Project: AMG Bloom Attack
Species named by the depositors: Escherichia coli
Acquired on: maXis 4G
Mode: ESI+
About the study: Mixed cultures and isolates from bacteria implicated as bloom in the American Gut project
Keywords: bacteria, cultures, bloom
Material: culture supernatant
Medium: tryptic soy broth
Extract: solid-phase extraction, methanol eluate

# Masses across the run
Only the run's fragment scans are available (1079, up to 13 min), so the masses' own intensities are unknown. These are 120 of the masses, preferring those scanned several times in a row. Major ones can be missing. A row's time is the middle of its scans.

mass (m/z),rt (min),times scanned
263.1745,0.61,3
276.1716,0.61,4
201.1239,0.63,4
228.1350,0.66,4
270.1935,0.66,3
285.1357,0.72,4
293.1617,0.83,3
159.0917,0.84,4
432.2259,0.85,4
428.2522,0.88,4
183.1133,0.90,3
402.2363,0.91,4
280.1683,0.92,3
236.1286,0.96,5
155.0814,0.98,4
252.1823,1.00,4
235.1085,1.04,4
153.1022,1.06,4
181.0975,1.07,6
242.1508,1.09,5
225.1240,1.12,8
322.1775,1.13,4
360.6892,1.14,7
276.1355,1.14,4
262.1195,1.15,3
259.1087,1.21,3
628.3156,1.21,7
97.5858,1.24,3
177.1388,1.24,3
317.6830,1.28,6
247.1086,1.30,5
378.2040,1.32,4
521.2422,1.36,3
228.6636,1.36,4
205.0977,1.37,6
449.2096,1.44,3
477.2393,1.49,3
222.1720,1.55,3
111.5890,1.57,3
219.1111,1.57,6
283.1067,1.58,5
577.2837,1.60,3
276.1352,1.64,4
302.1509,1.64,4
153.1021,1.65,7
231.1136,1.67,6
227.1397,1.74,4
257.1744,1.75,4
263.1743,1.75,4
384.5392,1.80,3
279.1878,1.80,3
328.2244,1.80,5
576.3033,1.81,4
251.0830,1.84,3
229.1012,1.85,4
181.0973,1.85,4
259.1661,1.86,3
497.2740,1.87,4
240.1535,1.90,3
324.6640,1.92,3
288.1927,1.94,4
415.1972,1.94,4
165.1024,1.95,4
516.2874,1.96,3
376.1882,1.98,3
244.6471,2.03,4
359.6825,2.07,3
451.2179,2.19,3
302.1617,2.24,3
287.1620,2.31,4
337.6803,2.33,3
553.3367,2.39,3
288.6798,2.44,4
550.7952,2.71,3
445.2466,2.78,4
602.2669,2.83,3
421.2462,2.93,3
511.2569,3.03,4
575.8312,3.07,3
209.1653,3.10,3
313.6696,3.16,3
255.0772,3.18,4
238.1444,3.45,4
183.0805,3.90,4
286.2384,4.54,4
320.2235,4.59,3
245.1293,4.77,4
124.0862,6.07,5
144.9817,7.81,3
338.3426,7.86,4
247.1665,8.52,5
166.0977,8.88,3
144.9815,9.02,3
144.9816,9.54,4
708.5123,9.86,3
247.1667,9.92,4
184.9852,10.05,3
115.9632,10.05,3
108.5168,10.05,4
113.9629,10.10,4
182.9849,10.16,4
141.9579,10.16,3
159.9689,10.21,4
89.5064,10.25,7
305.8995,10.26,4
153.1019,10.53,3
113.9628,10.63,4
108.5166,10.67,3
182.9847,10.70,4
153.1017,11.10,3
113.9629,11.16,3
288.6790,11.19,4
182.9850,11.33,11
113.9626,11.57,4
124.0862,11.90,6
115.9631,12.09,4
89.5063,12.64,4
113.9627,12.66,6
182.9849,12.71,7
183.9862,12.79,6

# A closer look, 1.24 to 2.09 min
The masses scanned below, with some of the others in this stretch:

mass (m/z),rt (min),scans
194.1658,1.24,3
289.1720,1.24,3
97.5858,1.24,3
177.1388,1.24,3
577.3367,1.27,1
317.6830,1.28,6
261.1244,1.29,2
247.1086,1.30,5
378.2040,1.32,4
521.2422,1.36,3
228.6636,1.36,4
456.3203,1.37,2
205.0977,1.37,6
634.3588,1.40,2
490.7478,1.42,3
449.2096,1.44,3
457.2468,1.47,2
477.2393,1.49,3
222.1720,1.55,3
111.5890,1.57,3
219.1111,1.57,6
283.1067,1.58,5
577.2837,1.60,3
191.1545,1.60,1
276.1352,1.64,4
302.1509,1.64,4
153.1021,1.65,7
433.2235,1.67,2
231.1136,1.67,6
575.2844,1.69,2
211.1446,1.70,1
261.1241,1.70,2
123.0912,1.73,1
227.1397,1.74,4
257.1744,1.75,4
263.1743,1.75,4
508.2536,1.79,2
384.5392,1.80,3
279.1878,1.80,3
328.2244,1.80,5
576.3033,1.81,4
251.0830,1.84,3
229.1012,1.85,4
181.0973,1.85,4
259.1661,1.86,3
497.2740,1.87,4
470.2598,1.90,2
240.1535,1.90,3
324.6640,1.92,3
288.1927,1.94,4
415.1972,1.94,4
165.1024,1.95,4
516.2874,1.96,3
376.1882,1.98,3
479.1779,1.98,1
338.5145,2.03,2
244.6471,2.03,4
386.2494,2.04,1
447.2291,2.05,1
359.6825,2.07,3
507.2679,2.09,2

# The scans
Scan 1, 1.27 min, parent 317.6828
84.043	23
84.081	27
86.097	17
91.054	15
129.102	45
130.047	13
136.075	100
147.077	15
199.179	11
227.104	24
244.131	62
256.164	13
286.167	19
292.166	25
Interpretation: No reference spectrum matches. No confident formula. Small ions: 86.097 C5H12N+, 84.081 C5H10N+.

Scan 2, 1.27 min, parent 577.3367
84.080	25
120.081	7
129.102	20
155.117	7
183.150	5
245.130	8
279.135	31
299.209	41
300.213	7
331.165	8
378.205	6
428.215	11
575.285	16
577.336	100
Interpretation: Likely formula C28H44N6O7 ([M+H]+, ion C28H45N6O7+). (p = 0.80).
Peak assignments:
- 84.080 = C5H10N+
- 120.081 = C8H10N+
- 129.102 = C6H13N2O+
- 155.117 = C8H15N2O+
- 183.150 = C10H19N2O+
- 331.165 = C18H23N2O4+
- 378.205 = C19H28N3O5+
- 577.336 = C28H45N6O7+ precursor

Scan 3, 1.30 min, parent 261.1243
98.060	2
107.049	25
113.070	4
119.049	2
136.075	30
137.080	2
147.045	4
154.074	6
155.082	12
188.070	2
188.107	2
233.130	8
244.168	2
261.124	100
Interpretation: C14H16N2O3, [M+H]+: cyclo(tyrosyl-prolyl) or an isomer (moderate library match). O=C1C(Cc2ccc(O)cc2)N=C(O)C2CCCN12.
Peak assignments:
- 98.060 = C5H8NO+
- 107.049 = C7H7O+
- 113.070 = C5H9N2O+
- 119.049 = C8H7O+
- 136.075 = C8H10NO+
- 147.045 = C9H7O2+
- 155.082 = C7H11N2O2+
- 188.107 = C12H14NO+
- 233.130 = C13H17N2O2+
- 261.124 = C14H17N2O3+ precursor

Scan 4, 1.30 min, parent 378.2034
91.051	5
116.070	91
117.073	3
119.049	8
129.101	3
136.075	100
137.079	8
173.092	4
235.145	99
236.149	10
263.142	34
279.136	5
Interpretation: Likely formula C19H27N3O5 ([M+H]+, ion C19H28N3O5+). (p = 0.96).
Peak assignments:
- 91.051 = C2H7N2O2+
- 116.070 = C5H10NO2+
- 119.049 = C8H7O+
- 136.075 = C8H10NO+
- 173.092 = C7H13N2O3+
- 235.145 = C13H19N2O2+
- 279.136 = C14H19N2O4+
Possible structures for C19H27N3O5 [M+H]+ (probability):
- Val-Tyr-Pro, CC(C)C(N)C(=O)NC(Cc1ccc(O)cc1)C(=O)N1CCCC1C(=O)O (27%)
- Tyr-Val-Pro, CC(C)C(NC(=O)C(N)Cc1ccc(O)cc1)C(=O)N1CCCC1C(=O)O (20%)
- something else (53%)

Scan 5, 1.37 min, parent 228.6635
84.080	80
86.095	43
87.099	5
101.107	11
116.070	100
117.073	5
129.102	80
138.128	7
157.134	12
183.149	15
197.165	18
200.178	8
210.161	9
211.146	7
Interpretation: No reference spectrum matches. No confident formula.

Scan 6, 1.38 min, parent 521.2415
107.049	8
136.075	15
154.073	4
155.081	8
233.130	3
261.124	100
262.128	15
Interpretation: Appears at about the same time as scan 3, and together they fit one molecule, C14H16N2O3, as [M+H]+ there and [2M+H]+ here. That would make the ion C28H33N4O6+.
Peak assignments:
- 107.049 = C7H7O+
- 136.075 = C8H10NO+
- 155.081 = C7H11N2O2+

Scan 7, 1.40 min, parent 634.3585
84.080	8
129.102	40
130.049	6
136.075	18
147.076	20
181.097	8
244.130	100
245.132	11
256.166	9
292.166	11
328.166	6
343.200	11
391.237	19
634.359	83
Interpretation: Likely formula C30H47N7O8 ([M+H]+, ion C30H48N7O8+). (p = 0.97). Likely class: Carboxylic acids and derivatives.
Peak assignments:
- 84.080 = C5H10N+
- 129.102 = C6H13N2O+
- 130.049 = C5H8NO3+
- 136.075 = C8H10NO+
- 147.076 = C5H11N2O3+
- 181.097 = C9H13N2O2+
- 256.166 = C12H22N3O3+
- 634.359 = C30H48N7O8+ precursor
Possible structures for C30H47N7O8 [M+H]+ (probability):
- CC(C)C(NC(=O)C(CCCCN)NC(=O)C(N)Cc1ccc(O)cc1)C(=O)N1CCCC1C(=O)NC(CCC(N)=O)C(=O)O (in silico) (21%)
- CC(C)C(NC(=O)C(Cc1ccc(O)cc1)NC(=O)C(N)CCCCN)C(=O)N1CCCC1C(=O)NC(CCC(N)=O)C(=O)O (in silico) (4%)
- something else (75%)

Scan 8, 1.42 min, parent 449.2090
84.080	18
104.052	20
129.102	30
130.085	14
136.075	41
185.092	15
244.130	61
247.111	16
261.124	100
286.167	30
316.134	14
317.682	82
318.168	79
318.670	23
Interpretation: Likely formula C18H32N4O7S ([M+H]+, ion C18H33N4O7S+). A better scan would help confirm this. (p = 0.85).
Peak assignments:
- 84.080 = C5H10N+
- 104.052 = C4H10NS+
- 129.102 = C6H13N2O+
- 130.085 = C6H12NO2+
- 136.075 = C8H10NO+
- 185.092 = C8H13N2O3+
- 244.130 = C10H18N3O4+
- 247.111 = C10H19N2O3S+
- 286.167 = C14H24NO5+
- 316.134 = C13H22N3O4S+
- 318.168 = C13H24N3O6+
Possible structures for C18H32N4O7S [M+H]+ (probability):
- CSCCC(NC(=O)C(NC(=O)C(N)C(C)O)C(C)O)C(=O)N1CCCC1C(=O)O (38%)
- something else (62%)

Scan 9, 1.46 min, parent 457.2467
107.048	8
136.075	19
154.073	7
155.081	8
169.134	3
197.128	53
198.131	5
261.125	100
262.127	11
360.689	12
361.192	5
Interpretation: [M+H]+ of C24H32N4O5; a weak lead is Mabetailiamide, CC(C)C1NC(=O)C2CCCN2C(=O)C(Cc2ccc(O)cc2)NC(=O)C2CCCN2C1=O or something close to it. (p = 0.59). Likely class: Carboxylic acids and derivatives.
Peak assignments:
- 107.048 = C7H7O+
- 136.075 = C8H10NO+
- 155.081 = C7H11N2O2+
- 197.128 = C10H17N2O2+
- 361.192 = C23H25N2O2+

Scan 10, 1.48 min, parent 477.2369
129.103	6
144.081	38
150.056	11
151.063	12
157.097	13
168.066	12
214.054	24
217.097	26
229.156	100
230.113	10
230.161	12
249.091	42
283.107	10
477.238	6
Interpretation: Likely formula C20H36N4O7S ([M+H]+, ion C20H37N4O7S+). (p = 0.86). Likely class: Polypeptides. A better scan would help confirm this.
Peak assignments:
- 129.103 = C6H13N2O+
- 144.081 = C10H10N+
- 150.056 = C8H8NO2+
- 157.097 = C7H13N2O2+
- 168.066 = C8H10NO3+
- 214.054 = C9H12NO3S+
- 217.097 = C12H13N2O2+
- 229.156 = C11H21N2O3+
- 230.113 = C9H16N3O4+
- 283.107 = C8H19N4O5S+
- 477.238 = C20H37N4O7S+ precursor
Possible structures for C20H36N4O7S [M+H]+ (probability):
- CCC(C)C(NC(=O)C1CCCN1C(=O)C(CCS(C)=O)NC(=O)C(N)C(C)O)C(=O)O (in silico) (7%)
- CC(C)CC(NC(=O)C1CCCN1C(=O)C(CCS(C)=O)NC(=O)C(N)C(C)O)C(=O)O (in silico) (3%)
- something else (90%)

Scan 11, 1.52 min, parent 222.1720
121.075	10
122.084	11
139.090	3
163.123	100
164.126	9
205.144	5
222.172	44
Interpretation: Likely formula C11H19N5 ([M+H]+, ion C11H20N5+). (p = 0.99).
Peak assignments:
- 121.075 = C7H9N2+
- 163.123 = C10H15N2+
- 205.144 = C11H17N4+
- 222.172 = C11H20N5+ precursor

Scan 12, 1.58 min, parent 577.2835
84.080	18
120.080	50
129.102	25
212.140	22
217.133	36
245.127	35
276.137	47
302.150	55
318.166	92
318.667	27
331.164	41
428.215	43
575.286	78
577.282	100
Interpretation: Tentative composition C27H39N6O8+. What was isolated is the M+2 isotope of that ion. (p = 0.51)

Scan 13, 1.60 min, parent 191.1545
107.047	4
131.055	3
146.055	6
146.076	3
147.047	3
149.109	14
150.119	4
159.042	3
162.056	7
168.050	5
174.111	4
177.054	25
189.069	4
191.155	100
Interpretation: Tentative composition C12H19N2+. This spectrum alone may not be enough to confirm it.

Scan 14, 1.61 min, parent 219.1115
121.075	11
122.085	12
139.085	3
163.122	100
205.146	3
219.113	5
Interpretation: Tentative composition C12H15N2O2+. A better scan would help confirm this. (p = 0.71).
Peak assignments:
- 121.075 = C7H9N2+
- 163.122 = C10H15N2+
- 219.113 = C12H15N2O2+ precursor

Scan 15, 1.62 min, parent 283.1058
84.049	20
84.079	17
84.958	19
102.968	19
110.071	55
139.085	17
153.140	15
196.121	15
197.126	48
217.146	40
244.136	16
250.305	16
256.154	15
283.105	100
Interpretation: Composition C14H16N2NaO3+; not identified further. Another ion of the same compound would help confirm this. Some main peaks are unassigned, so the spectrum may be mixed.

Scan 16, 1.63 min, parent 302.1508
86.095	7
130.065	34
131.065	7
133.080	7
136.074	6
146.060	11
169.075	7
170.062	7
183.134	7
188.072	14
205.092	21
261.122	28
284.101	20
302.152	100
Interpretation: Tentative composition C16H20N3O3+. A better scan would help confirm this. (p = 0.74).
Peak assignments:
- 86.095 = C5H12N+
- 130.065 = C9H8N+
- 136.074 = C8H10NO+
- 146.060 = C9H8NO+
- 169.075 = C11H9N2+
- 188.072 = C11H10NO2+
- 261.122 = C14H17N2O3+
- 302.152 = C16H20N3O3+ precursor

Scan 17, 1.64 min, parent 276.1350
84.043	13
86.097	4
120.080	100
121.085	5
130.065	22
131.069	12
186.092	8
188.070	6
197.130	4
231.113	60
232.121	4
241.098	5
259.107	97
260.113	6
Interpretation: Composition C14H18N3O3+; not identified further. (p = 1.00). Likely class: Carboxylic acids and derivatives.
Peak assignments:
- 84.043 = C4H6NO+
- 120.080 = C8H10N+
- 130.065 = C9H8N+
- 186.092 = C12H12NO+
- 188.070 = C11H10NO2+
- 231.113 = C13H15N2O2+
- 241.098 = C14H13N2O2+
- 259.107 = C14H15N2O3+

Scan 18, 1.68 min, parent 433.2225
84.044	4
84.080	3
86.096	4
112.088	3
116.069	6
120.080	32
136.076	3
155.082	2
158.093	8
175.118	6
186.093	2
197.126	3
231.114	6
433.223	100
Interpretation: Tentative composition C20H29N6O5+. A better scan would help confirm this. (p = 0.58).
Peak assignments:
- 84.044 = C4H6NO+
- 84.080 = C5H10N+
- 86.096 = C5H12N+
- 112.088 = C5H10N3+
- 120.080 = C8H10N+
- 136.076 = C8H10NO+
- 155.082 = C7H11N2O2+
- 158.093 = C6H12N3O2+
- 175.118 = C6H15N4O2+
- 433.223 = C20H29N6O5+ precursor
Possible structures for C20H28N6O5 [M+H]+ (probability):
- PyroGlu-Phe-Arg, NC(N)=NCCCC(NC(=O)C(Cc1ccccc1)NC(=O)C1CCC(=O)N1)C(=O)O (20%)
- something else (80%)

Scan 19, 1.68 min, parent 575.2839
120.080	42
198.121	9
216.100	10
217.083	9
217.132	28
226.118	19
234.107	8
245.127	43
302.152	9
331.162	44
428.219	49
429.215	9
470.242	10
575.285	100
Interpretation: [M+H]+ of C27H38N6O8; probably NC(=O)CCC(NC(=O)C1CCCN1C(=O)C1CCCN1C(=O)C(N)Cc1ccccc1)C(=O)NC(CO)C(=O)O or a near isomer. (p = 0.75). Likely class: Polypeptides.
Peak assignments:
- 120.080 = C8H10N+
- 217.132 = C13H17N2O+
- 226.118 = C10H16N3O3+
- 245.127 = C14H17N2O2+
- 428.219 = C23H30N3O5+
- 470.242 = C24H32N5O5+
- 575.285 = C27H39N6O8+ precursor

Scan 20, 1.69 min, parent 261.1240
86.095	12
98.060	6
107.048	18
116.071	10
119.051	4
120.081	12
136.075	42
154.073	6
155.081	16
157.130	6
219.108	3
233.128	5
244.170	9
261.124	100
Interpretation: Composition C14H17N2O3+; not identified further. (p = 1.00). Likely class: Carboxylic acids and derivatives.
Peak assignments:
- 86.095 = C5H12N+
- 98.060 = C5H8NO+
- 107.048 = C7H7O+
- 116.071 = C5H10NO2+
- 119.051 = C8H7O+
- 120.081 = C8H10N+
- 136.075 = C8H10NO+
- 155.081 = C7H11N2O2+
- 233.128 = C13H17N2O2+
- 261.124 = C14H17N2O3+ precursor

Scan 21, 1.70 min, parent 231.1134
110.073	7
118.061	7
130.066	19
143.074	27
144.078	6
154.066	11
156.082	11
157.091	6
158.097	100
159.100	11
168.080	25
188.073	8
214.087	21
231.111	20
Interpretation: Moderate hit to Tetrahydroharman-3-carboxylic acid, CC1NC(C(=O)O)Cc2c1[nH]c1ccccc21; C13H14N2O2 as [M+H]+. The formula is firmer than the structure. Compound class: Harmala alkaloids.
Peak assignments:
- 130.066 = C9H8N+
- 154.066 = C11H8N+
- 156.082 = C11H10N+
- 158.097 = C11H12N+
- 168.080 = C12H10N+
- 214.087 = C13H12NO2+
- 231.111 = C13H15N2O2+ precursor

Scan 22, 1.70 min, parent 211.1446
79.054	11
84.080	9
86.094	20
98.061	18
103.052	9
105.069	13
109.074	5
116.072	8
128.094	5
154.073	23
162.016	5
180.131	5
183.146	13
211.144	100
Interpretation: Tentative composition C11H19N2O2+. (p = 0.87).
Peak assignments:
- 79.054 = C6H7+
- 84.080 = C5H10N+
- 98.061 = C5H8NO+
- 103.052 = C3H7N2O2+
- 105.069 = C8H9+
- 109.074 = C6H9N2+
- 116.072 = C5H10NO2+
- 211.144 = C11H19N2O2+ precursor
Possible structures for C11H18N2O2 [M+H]+ (probability):
- Cyclo(proline-leucine), CC(C)CC1NC(=O)C2CCCN2C1=O (10%)
- something else (90%)

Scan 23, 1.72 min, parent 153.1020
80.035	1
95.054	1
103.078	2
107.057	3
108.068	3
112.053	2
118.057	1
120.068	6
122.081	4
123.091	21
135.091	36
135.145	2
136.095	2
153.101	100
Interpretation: Likely formula C8H12N2O ([M+H]+, ion C8H13N2O+). (p = 0.93).
Peak assignments:
- 123.091 = C7H11N2+
- 135.091 = C8H11N2+
- 153.101 = C8H13N2O+ precursor

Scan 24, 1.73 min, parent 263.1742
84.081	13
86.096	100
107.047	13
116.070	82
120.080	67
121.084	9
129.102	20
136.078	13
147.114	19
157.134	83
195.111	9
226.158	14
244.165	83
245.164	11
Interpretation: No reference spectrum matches. No confident formula. Mass differences fit H2O to 245.164. Small ions: 116.070 C5H10NO2+, 86.096 C5H12N+, 84.081 C5H10N+.

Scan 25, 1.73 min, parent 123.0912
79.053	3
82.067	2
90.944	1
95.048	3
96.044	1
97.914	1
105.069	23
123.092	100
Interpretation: Tentative composition C7H11N2+. May be an in-source fragment.

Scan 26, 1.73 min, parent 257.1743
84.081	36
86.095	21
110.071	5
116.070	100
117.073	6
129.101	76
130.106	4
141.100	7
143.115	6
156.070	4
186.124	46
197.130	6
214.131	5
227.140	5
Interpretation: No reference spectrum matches. No confident formula. Small ions: 86.095 C5H12N+, 84.081 C5H10N+.

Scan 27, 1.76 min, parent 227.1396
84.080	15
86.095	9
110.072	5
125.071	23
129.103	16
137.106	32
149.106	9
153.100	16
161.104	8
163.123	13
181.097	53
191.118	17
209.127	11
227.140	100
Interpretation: Tentative composition C11H19N2O3+. (p = 0.51).
Peak assignments:
- 84.080 = C5H10N+
- 86.095 = C5H12N+
- 125.071 = C6H9N2O+
- 129.103 = C6H13N2O+
- 137.106 = C8H13N2+
- 149.106 = C9H13N2+
- 163.123 = C10H15N2+
- 181.097 = C9H13N2O2+
- 191.118 = C11H15N2O+
- 209.127 = C11H17N2O2+
- 227.140 = C11H19N2O3+ precursor

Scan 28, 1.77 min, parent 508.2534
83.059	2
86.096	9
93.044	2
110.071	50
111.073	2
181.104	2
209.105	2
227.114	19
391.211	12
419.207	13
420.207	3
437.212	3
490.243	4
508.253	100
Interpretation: Likely formula C22H33N7O7 ([M+H]+, ion C22H34N7O7+). (p = 0.93). Likely class: Polypeptides.
Peak assignments:
- 83.059 = C4H7N2+
- 86.096 = C5H12N+
- 110.071 = C5H8N3+
- 437.212 = C19H29N6O6+
- 490.243 = C22H32N7O6+
- 508.253 = C22H34N7O7+ precursor
Possible structures for C22H33N7O7 [M+H]+ (probability):
- CCC(C)C(NC(=O)CNC(=O)C1CCC(=O)N1)C(=O)NC(Cc1cnc[nH]1)C(=O)NC(C)C(=O)O (in silico) (21%)
- something else (79%)

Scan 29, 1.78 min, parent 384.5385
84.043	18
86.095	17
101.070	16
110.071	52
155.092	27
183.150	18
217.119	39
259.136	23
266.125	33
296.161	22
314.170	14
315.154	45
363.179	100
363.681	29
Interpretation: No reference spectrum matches. No confident formula. Small ions: 101.070 C4H9N2O+, 86.095 C5H12N+.

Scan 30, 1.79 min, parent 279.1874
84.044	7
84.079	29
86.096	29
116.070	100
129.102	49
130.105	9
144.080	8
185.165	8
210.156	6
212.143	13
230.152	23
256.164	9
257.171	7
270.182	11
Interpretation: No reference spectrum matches. No confident formula. Small ions: 86.096 C5H12N+, 84.079 C5H10N+.

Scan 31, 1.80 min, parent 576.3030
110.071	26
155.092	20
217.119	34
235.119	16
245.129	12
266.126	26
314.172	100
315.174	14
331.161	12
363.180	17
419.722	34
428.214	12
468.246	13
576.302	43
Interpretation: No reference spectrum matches. No confident formula.

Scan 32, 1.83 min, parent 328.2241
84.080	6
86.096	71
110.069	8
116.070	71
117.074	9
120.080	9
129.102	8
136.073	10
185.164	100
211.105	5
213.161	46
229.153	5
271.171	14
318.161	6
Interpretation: Likely formula C16H29N3O4 ([M+H]+, ion C16H30N3O4+). (p = 0.94). Likely class: Carboxylic acids and derivatives.
Peak assignments:
- 84.080 = C5H10N+
- 86.096 = C5H12N+
- 116.070 = C5H10NO2+
- 120.080 = C8H10N+
- 129.102 = C6H13N2O+
- 185.164 = C10H21N2O+
- 213.161 = C11H21N2O2+
- 229.153 = C11H21N2O3+
Possible structures for C16H29N3O4 [M+H]+ (probability):
- Ile-Val-Pro, CCC(C)C(N)C(=O)NC(C(=O)N1CCCC1C(=O)O)C(C)C (10%)
- Val-Ile-Pro, CCC(C)C(NC(=O)C(N)C(C)C)C(=O)N1CCCC1C(=O)O (8%)
- Leu-Val-Pro, CC(C)CC(N)C(=O)NC(C(=O)N1CCCC1C(=O)O)C(C)C (6%)
- Val-Leu-Pro, CC(C)CC(NC(=O)C(N)C(C)C)C(=O)N1CCCC1C(=O)O (4%)
- something else (72%)

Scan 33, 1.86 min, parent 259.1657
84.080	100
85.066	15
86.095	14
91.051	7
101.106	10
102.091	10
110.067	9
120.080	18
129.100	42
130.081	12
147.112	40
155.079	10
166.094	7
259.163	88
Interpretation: Likely formula C12H22N2O4 ([M+H]+, ion C12H23N2O4+). (p = 0.92).
Peak assignments:
- 84.080 = C5H10N+
- 85.066 = C5H9O+
- 86.095 = C5H12N+
- 91.051 = C2H7N2O2+
- 101.106 = C5H13N2+
- 102.091 = C5H12NO+
- 120.080 = C8H10N+
- 147.112 = C6H15N2O2+
- 259.163 = C12H23N2O4+ precursor

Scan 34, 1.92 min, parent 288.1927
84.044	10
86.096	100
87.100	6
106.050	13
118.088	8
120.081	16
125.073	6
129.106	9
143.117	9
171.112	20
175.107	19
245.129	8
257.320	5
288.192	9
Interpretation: Likely formula C13H25N3O4 ([M+H]+, ion C13H26N3O4+). (p = 0.95). Likely class: Polypeptides.
Peak assignments:
- 84.044 = C4H6NO+
- 86.096 = C5H12N+
- 106.050 = C3H8NO3+
- 120.081 = C8H10N+
- 143.117 = C7H15N2O+
- 171.112 = C8H15N2O2+
- 175.107 = C7H15N2O3+
- 288.192 = C13H26N3O4+ precursor
Possible structures for C13H25N3O4 [M+H]+ (probability):
- Leu-Gly-Val, CC(C)CC(N)C(=O)NCC(=O)NC(C(=O)O)C(C)C (28%)
- Ile-Gly-Val, CCC(C)C(N)C(=O)NCC(=O)NC(C(=O)O)C(C)C (17%)
- something else (55%)

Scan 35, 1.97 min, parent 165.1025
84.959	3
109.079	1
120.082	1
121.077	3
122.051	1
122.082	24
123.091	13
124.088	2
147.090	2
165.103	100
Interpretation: Likely formula C9H12N2O ([M+H]+, ion C9H13N2O+). (p = 0.97). Likely class: Diazines.
Peak assignments:
- 120.082 = C8H10N+
- 121.077 = C7H9N2+
- 123.091 = C7H11N2+
- 165.103 = C9H13N2O+ precursor

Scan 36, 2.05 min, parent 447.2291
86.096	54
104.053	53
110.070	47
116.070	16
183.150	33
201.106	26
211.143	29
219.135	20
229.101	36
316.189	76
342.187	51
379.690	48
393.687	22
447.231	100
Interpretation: Likely formula C19H34N4O6S ([M+H]+, ion C19H35N4O6S+). (p = 0.97).
Peak assignments:
- 86.096 = C5H12N+
- 104.053 = C4H10NS+
- 110.070 = C5H8N3+
- 116.070 = C5H10NO2+
- 183.150 = C10H19N2O+
- 201.106 = C9H17N2OS+
- 211.143 = C11H19N2O2+
- 219.135 = C9H19N2O4+
- 447.231 = C19H35N4O6S+ precursor
Possible structures for C19H34N4O6S [M+H]+ (probability):
- CSCCC(N)C(=O)N1CCCC1C(=O)NC(CC(C)C)C(=O)NC(CO)C(=O)O (in silico) (8%)
- CCC(C)C(NC(=O)C1CCCN1C(=O)C(N)CCSC)C(=O)NC(CO)C(=O)O (in silico) (7%)
- something else (85%)

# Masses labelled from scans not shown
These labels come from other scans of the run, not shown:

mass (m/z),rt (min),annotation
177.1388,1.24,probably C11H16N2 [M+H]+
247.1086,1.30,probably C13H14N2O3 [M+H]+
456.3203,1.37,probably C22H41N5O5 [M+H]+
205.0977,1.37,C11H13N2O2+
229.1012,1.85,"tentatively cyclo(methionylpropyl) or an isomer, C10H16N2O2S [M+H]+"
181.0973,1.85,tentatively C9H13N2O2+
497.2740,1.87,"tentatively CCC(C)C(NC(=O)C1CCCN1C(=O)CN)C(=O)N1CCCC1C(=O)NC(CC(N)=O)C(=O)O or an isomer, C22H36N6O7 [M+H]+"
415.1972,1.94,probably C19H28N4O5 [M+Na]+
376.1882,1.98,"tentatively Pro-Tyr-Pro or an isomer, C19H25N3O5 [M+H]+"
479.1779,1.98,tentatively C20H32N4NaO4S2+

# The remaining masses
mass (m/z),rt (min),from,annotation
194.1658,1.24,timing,probably [M+NH4]+ of the molecule that gives 177.1388 (C11H16N2)
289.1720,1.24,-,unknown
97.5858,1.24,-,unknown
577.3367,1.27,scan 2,probably C28H44N6O7 [M+H]+
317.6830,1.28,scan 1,unknown
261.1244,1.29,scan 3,"tentatively cyclo(tyrosyl-prolyl) or an isomer, C14H16N2O3 [M+H]+"
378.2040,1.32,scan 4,probably C19H27N3O5 [M+H]+
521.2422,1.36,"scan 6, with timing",probably [2M+H]+ of the molecule that gives 261.1244 (tentatively cyclo(tyrosyl-prolyl) or an isomer)
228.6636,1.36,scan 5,unknown
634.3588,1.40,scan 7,probably C30H47N7O8 [M+H]+
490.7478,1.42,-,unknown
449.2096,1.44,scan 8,probably C18H32N4O7S [M+H]+
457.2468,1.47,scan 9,"tentatively Mabetailiamide or an isomer, C24H32N4O5 [M+H]+"
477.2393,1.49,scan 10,probably C20H36N4O7S [M+H]+
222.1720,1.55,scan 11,probably C11H19N5 [M+H]+
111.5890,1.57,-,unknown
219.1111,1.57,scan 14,tentatively C12H15N2O2+
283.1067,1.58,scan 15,probably C14H16N2NaO3+ (the spectrum may be mixed)
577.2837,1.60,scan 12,perhaps an isotope peak of C27H39N6O8+
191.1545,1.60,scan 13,tentatively C12H19N2+
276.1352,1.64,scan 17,C14H18N3O3+
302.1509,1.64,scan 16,tentatively C16H20N3O3+
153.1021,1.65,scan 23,probably C8H12N2O [M+H]+
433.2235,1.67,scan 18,tentatively C20H29N6O5+
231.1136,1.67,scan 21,"tentatively Tetrahydroharman-3-carboxylic acid or an isomer, C13H14N2O2 [M+H]+"
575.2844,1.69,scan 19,"likely NC(=O)CCC(NC(=O)C1CCCN1C(=O)C1CCCN1C(=O)C(N)Cc1ccccc1)C(=O)NC(CO)C(=O)O or an isomer, C27H38N6O8 [M+H]+"
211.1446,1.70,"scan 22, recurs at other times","tentatively C11H19N2O2+ (perhaps background, or a peak's tail)"
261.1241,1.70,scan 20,C14H17N2O3+
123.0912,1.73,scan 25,tentatively C7H11N2+
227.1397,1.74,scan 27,tentatively C11H19N2O3+
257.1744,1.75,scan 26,unknown
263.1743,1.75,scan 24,unknown
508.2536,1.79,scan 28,probably C22H33N7O7 [M+H]+
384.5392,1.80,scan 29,unknown
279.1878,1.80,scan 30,unknown
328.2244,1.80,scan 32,probably C16H29N3O4 [M+H]+
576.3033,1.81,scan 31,unknown
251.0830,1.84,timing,probably [M+Na]+ of the molecule that gives 229.1012 (tentatively cyclo(methionylpropyl) or an isomer)
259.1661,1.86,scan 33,probably C12H22N2O4 [M+H]+
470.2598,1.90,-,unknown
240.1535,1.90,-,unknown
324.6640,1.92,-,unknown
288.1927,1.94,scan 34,probably C13H25N3O4 [M+H]+
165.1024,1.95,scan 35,probably C9H12N2O [M+H]+
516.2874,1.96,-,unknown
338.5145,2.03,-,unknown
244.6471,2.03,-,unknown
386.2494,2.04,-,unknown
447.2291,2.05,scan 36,probably C19H34N4O6S [M+H]+
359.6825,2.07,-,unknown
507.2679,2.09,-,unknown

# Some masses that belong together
- At 1.24 min, 2 masses probably come from one molecule, C11H16N2: 177.1388 [M+H]+ and 194.1658 [M+NH4]+.
- At 1.29 min, 2 masses probably come from one molecule, tentatively cyclo(tyrosyl-prolyl) or an isomer (C14H16N2O3): 261.1244 [M+H]+ and 521.2422 [2M+H]+.
- At 1.85 min, 2 masses probably come from one molecule, tentatively cyclo(methionylpropyl) or an isomer (C10H16N2O2S): 229.1012 [M+H]+ and 251.0830 [M+Na]+.